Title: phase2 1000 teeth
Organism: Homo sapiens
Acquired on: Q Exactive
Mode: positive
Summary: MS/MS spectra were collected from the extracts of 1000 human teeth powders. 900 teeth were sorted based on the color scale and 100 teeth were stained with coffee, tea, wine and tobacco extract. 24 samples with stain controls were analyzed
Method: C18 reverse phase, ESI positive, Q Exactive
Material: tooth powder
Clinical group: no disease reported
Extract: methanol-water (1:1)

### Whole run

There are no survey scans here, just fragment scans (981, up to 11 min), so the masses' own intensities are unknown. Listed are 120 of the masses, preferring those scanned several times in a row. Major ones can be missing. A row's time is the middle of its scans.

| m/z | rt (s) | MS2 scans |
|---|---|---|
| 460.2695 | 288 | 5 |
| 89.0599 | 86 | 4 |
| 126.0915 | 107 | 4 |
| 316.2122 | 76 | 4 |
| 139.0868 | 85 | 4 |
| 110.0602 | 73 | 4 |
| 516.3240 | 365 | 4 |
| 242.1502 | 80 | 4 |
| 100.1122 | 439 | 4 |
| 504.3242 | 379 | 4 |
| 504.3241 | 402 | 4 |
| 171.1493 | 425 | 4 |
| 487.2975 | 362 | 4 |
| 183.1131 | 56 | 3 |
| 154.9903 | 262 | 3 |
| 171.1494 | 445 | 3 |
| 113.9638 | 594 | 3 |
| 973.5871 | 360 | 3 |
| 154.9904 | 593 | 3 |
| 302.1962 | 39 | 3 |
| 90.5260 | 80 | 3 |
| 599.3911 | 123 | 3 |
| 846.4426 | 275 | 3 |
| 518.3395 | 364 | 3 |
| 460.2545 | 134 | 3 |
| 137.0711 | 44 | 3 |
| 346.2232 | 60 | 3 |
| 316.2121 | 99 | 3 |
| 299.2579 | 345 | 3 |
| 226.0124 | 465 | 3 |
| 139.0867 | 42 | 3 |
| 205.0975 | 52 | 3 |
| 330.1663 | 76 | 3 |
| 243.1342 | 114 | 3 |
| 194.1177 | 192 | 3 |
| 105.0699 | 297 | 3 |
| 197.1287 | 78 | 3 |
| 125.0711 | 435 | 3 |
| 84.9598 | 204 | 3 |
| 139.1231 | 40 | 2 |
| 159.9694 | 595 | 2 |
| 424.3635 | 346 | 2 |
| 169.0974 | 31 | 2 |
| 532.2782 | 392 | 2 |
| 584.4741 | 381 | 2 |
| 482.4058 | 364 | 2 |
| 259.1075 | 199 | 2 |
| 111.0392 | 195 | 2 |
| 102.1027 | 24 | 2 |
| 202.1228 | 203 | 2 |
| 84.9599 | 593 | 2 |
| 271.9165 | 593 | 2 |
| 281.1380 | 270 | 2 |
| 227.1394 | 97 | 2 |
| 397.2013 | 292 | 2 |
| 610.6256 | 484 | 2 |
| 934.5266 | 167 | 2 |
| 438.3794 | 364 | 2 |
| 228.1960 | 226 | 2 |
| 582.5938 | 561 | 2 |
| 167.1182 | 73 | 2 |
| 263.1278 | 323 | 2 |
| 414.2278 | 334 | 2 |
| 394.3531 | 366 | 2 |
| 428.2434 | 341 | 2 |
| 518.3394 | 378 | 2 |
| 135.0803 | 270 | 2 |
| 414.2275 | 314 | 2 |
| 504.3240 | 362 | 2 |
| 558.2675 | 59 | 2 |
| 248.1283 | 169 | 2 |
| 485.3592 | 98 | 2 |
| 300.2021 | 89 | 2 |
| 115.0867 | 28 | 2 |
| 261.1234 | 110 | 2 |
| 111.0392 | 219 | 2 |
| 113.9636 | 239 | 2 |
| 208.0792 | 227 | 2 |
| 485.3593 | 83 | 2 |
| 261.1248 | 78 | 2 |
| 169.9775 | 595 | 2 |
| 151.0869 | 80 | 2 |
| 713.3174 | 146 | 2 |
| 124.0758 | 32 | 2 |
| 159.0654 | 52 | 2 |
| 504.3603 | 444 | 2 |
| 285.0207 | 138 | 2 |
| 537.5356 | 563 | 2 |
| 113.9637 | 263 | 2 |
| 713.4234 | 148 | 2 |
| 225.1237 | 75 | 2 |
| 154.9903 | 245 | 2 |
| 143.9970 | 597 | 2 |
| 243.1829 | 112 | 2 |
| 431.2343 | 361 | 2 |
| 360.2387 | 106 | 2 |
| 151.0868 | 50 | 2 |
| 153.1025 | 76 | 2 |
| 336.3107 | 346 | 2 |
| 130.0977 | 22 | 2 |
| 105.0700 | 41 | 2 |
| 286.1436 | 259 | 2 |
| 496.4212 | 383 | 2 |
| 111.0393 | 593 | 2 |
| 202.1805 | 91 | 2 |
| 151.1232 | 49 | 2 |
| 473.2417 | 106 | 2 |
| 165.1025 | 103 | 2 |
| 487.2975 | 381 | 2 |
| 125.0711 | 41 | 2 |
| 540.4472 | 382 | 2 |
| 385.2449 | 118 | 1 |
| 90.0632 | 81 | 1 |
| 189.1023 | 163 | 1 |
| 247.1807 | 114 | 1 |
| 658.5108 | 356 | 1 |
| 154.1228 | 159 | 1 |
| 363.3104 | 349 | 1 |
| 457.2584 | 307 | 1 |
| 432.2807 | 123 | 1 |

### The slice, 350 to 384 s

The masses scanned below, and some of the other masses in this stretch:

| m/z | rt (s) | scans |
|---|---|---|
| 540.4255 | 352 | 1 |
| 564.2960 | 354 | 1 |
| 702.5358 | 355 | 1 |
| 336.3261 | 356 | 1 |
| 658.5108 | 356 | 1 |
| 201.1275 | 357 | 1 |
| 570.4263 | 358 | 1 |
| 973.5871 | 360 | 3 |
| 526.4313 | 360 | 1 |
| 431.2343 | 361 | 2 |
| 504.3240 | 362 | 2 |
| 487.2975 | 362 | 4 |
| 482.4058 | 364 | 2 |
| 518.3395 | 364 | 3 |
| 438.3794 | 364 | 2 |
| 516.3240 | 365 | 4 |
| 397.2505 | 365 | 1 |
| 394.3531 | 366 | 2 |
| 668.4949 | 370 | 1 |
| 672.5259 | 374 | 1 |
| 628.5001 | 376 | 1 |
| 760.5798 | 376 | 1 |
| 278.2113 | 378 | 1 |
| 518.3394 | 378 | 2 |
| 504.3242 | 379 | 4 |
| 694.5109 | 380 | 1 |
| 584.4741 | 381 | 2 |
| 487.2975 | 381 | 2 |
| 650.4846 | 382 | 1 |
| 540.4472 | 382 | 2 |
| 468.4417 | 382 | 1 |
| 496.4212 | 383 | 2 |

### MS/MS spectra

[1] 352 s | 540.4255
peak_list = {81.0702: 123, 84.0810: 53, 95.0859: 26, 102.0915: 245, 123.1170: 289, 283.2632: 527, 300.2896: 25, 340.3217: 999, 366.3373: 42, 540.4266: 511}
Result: Composition C31H58NO6+; not identified further. Likely class: Fatty Acyls.
Fragment ions:
  81.0702 C6H9+
  84.0810 C5H10N+
  102.0915 C5H12NO+
  123.1170 C9H15+
  283.2632 C18H35O2+
  340.3217 C21H42NO2+
  366.3373 C23H44NO2+
  540.4266 C31H58NO6+ precursor

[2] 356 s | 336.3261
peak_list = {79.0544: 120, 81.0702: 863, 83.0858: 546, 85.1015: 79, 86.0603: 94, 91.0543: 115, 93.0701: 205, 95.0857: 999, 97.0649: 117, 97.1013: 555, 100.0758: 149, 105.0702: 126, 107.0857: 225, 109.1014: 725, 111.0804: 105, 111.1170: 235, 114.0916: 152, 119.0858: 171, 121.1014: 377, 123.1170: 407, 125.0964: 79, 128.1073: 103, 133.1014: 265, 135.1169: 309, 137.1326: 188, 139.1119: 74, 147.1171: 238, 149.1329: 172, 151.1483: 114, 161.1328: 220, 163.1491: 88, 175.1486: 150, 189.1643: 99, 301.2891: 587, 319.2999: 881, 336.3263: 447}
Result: C22H42NO+; most likely C22H41NO as [M+H]+. No structure assigned.
Fragment ions:
  79.0544 C6H7+
  81.0702 C6H9+
  83.0858 C6H11+
  85.1015 C6H13+
  86.0603 C4H8NO+
  91.0543 C7H7+
  93.0701 C7H9+
  95.0857 C7H11+
  97.0649 C6H9O+
  97.1013 C7H13+
  100.0758 C5H10NO+
  105.0702 C8H9+
  107.0857 C8H11+
  109.1014 C8H13+
  111.0804 C7H11O+
  111.1170 C8H15+
  114.0916 C6H12NO+
  119.0858 C9H11+
  121.1014 C9H13+
  123.1170 C9H15+
  125.0964 C8H13O+
  128.1073 C7H14NO+
  133.1014 C10H13+
  135.1169 C10H15+
  137.1326 C10H17+
  139.1119 C9H15O+
  147.1171 C11H15+
  149.1329 C11H17+
  151.1483 C11H19+
  161.1328 C12H17+
  163.1491 C12H19+
  175.1486 C13H19+
  301.2891 C22H37+ (loss of H2O + NH3)
  319.2999 C22H39O+ (loss of NH3)
  336.3263 C22H42NO+ precursor

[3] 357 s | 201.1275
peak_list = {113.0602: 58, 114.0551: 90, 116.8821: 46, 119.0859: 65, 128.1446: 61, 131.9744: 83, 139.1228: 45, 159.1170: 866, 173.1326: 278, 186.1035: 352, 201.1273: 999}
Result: Composition C14H17O+; not identified further.
Fragment ions:
  119.0859 C9H11+ (loss of C5H6O)
  159.1170 C12H15+ (loss of C2H2O)
  173.1326 C13H17+ (loss of CO)
  186.1035 C13H14O+•
  201.1273 C14H17O+ precursor

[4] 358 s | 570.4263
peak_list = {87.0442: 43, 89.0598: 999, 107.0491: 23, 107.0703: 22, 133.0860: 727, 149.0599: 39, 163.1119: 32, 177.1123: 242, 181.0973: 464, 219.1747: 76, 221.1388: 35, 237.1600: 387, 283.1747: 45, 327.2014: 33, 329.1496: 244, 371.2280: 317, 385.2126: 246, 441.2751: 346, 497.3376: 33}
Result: [M+NH4]+ of C34H52N2O4: Antioxidant 1024, CC(C)(C)c1cc(CCC(=O)NNC(=O)CCc2cc(C(C)(C)C)c(O)c(C(C)(C)C)c2)cc(C(C)(C)C)c1O.
Fragment ions:
  87.0442 C4H7O2+
  181.0973 C9H13N2O2+
  219.1747 C15H23O+ (*Cc1cc(C(C)(C)C)c(O)c(C(C)(C)C)c1)
  237.1600 C13H21N2O2+
  329.1496 C18H21N2O4+
  385.2126 C22H29N2O4+
  441.2751 C26H37N2O4+
Candidates for C34H52N2O4 [M+NH4]+, with the chance of each:
  Antioxidant 1024, CC(C)(C)c1cc(CCC(=O)NNC(=O)CCc2cc(C(C)(C)C)c(O)c(C(C)(C)C)c2)cc(C(C)(C)C)c1O, p=0.92
  none of these, p=0.08

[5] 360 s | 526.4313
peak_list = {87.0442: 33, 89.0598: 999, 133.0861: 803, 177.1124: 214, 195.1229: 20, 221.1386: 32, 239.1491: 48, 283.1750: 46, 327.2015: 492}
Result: C27H60NO8+; most likely C27H56O8 as [M+NH4]+. No structure assigned. Likely class: Organooxygen compounds.
Fragment ions:
  239.1491 C10H23O6+
  283.1750 C12H27O7+
  327.2015 C14H31O8+
Candidates for C27H56O8 [M+NH4]+, with the chance of each:
  CCCCCCCCCCCCCOCCOCCOCCOCCOCCOCCOCCO, p=0.19
  CCCCCCCCCCCC(C)OCCOCCOCCOCCOCCOCCOCCO (in silico), p=0.10
  none of these, p=0.71

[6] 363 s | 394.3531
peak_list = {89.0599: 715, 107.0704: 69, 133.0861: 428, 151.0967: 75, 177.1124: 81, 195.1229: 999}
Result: C21H48NO5+; most likely C21H44O5 as [M+NH4]+. No structure assigned. Likely class: Organooxygen compounds.
Fragment ions:
  107.0704 C4H11O3+
  151.0967 C6H15O4+
  195.1229 C8H19O5+
Candidates for C21H44O5 [M+NH4]+, with the chance of each:
  2-[2-[2-(2-tridecoxyethoxy)ethoxy]ethoxy]ethanol, CCCCCCCCCCCCCOCCOCCOCCOCCO, p=0.13
  2-[2-[2-(2-tridecan-7-yloxyethoxy)ethoxy]ethoxy]ethanol, CCCCCCC(CCCCCC)OCCOCCOCCOCCO, p=0.06
  CCCCCCCCCCCC(C)OCCOCCOCCOCCO (in silico), p=0.04
  none of these, p=0.77

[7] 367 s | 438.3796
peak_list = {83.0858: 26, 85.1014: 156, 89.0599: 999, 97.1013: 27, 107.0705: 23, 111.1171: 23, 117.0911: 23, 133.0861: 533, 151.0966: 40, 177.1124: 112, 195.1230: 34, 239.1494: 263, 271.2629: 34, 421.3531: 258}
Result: C23H52NO6+; most likely C23H48O6 as [M+NH4]+. No structure assigned. Likely class: Organooxygen compounds.
Fragment ions:
  85.1014 C6H13+
  239.1494 C10H23O6+
  421.3531 C23H49O6+ (loss of NH3)

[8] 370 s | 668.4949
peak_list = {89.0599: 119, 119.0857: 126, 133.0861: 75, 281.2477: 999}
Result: C34H70NO11+; most likely C34H66O11 as [M+NH4]+. No structure assigned.
Fragment ions:
  89.0599 C4H9O2+
  119.0857 C9H11+
  133.0861 C6H13O3+
  281.2477 C18H33O2+

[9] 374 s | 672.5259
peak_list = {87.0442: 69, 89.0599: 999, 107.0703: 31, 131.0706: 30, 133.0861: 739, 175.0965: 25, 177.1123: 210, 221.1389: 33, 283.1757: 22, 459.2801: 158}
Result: C34H74NO11+; most likely C34H70O11 as [M+NH4]+. No structure assigned. Likely class: Organooxygen compounds.
Fragment ions:
  87.0442 C4H7O2+
  89.0599 C4H9O2+
  133.0861 C6H13O3+
  177.1123 C8H17O4+
  459.2801 C20H43O11+
Candidates for C34H70O11 [M+NH4]+, with the chance of each:
  CCCCCCCCCCCCCCOCCOCCOCCOCCOCCOCCOCCOCCOCCOCCO, p=0.28
  CCCCCCCCCCCCC(C)OCCOCCOCCOCCOCCOCCOCCOCCOCCOCCO (in silico), p=0.05
  none of these, p=0.67

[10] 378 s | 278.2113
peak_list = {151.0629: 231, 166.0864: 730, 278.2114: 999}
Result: [M+H]+ of C17H27NO2: 2-Ethylhexyl 4-(dimethylamino)benzoate, CCCCC(CC)COC(=O)c1ccc(N(C)C)cc1. Likely class: Benzene and substituted derivatives.
Fragment ions:
  151.0629 C8H9NO2+•
  166.0864 C9H12NO2+ (*OC(=O)c1ccc(N(C)C)cc1)
  278.2114 C17H28NO2+ precursor
Candidates for C17H27NO2 [M+H]+, with the chance of each:
  2-Ethylhexyl 4-(dimethylamino)benzoate, CCCCC(CC)COC(=O)c1ccc(N(C)C)cc1, p=0.93
  none of these, p=0.07

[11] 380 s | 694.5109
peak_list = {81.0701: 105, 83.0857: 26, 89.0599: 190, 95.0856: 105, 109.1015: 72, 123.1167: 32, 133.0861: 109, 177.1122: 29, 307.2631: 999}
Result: C36H72NO11+; most likely C36H68O11 as [M+NH4]+. No structure assigned. Likely class: Fatty Acyls.
Fragment ions:
  81.0701 C6H9+
  89.0599 C4H9O2+
  95.0856 C7H11+
  109.1015 C8H13+
  133.0861 C6H13O3+
  307.2631 C20H35O2+
Candidates for C36H68O11 [M+NH4]+, with the chance of each:
  CCCCCC=CCC=CCCCCCCCC(=O)OCCOCCOCCOCCOCCOCCOCCOCCOCCO (in silico), p=0.22
  none of these, p=0.78

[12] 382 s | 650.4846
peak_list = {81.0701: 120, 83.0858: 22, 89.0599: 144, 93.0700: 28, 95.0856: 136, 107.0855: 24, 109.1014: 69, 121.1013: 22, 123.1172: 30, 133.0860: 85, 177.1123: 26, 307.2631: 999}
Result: C34H68NO10+; most likely C34H64O10 as [M+NH4]+. No structure assigned. Likely class: Fatty Acyls.
Fragment ions:
  81.0701 C6H9+
  95.0856 C7H11+
  109.1014 C8H13+
  307.2631 C20H35O2+
Candidates for C34H64O10 [M+NH4]+, with the chance of each:
  CCCCCC=CCC=CCCCCCCCC(=O)OCCOCCOCCOCCOCCOCCOCCOCCO (in silico), p=0.19
  none of these, p=0.81

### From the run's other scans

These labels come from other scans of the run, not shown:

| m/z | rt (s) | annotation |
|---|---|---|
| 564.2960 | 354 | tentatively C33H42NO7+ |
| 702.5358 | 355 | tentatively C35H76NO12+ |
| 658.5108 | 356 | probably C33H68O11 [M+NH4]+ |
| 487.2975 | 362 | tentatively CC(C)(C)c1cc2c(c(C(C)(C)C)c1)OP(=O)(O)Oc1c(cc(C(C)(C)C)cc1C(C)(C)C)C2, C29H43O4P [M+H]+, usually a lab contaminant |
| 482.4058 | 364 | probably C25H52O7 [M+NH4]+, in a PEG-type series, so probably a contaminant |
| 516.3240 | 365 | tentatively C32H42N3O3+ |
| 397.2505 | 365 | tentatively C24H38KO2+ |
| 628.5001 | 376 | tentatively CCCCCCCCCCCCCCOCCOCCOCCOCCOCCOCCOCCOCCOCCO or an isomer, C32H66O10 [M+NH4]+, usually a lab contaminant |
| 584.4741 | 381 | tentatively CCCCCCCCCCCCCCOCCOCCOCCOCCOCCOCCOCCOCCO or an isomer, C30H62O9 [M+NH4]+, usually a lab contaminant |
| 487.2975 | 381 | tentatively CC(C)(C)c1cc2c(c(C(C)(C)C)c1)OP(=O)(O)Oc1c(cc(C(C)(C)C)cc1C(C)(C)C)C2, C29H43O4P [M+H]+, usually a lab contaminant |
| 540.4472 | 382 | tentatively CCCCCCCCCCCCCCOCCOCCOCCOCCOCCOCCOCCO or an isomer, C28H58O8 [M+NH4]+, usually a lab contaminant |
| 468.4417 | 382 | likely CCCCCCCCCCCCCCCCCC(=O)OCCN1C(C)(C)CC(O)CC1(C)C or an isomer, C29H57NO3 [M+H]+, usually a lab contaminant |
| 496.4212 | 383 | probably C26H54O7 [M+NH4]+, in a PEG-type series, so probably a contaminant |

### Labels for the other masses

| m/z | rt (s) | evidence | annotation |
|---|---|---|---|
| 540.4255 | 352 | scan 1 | C31H58NO6+ |
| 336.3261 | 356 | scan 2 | probably C22H41NO [M+H]+ |
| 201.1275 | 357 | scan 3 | C14H17O+ |
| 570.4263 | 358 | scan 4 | Antioxidant 1024, C34H52N2O4 [M+NH4]+, usually a lab contaminant |
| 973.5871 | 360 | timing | probably [2M+H]+ of the molecule that gives 487.2975 (C29H43O4P), usually a lab contaminant |
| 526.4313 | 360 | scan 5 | probably C27H56O8 [M+NH4]+, in a PEG-type series, so probably a contaminant |
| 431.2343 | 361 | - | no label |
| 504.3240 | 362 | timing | probably [M+NH4]+ of the molecule that gives 487.2975 (C29H43O4P), usually a lab contaminant |
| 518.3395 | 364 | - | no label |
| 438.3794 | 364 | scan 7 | probably C23H48O6 [M+NH4]+, in a PEG-type series, so probably a contaminant |
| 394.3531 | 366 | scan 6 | probably C21H44O5 [M+NH4]+, in a PEG-type series, so probably a contaminant |
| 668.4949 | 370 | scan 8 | probably C34H66O11 [M+NH4]+ |
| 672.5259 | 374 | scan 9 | probably C34H70O11 [M+NH4]+, in a PEG-type series, so probably a contaminant |
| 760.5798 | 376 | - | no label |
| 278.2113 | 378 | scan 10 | 2-Ethylhexyl 4-(dimethylamino)benzoate, C17H27NO2 [M+H]+ |
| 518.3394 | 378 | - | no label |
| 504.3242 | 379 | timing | probably [M+NH4]+ of the molecule that gives 487.2975 (C29H43O4P), usually a lab contaminant |
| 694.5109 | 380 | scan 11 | probably C36H68O11 [M+NH4]+ |
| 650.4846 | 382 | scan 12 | probably C34H64O10 [M+NH4]+ |

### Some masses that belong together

- At 362 s, 3 masses probably come from one molecule, tentatively CC(C)(C)c1cc2c(c(C(C)(C)C)c1)OP(=O)(O)Oc1c(cc(C(C)(C)C)cc1C(C)(C)C)C2 (C29H43O4P), usually a lab contaminant: 487.2975 [M+H]+, 504.3240 [M+NH4]+ and 973.5871 [2M+H]+.
- At 381 s, 2 masses probably come from one molecule, tentatively CC(C)(C)c1cc2c(c(C(C)(C)C)c1)OP(=O)(O)Oc1c(cc(C(C)(C)C)cc1C(C)(C)C)C2 (C29H43O4P), usually a lab contaminant: 487.2975 [M+H]+ and 504.3242 [M+NH4]+.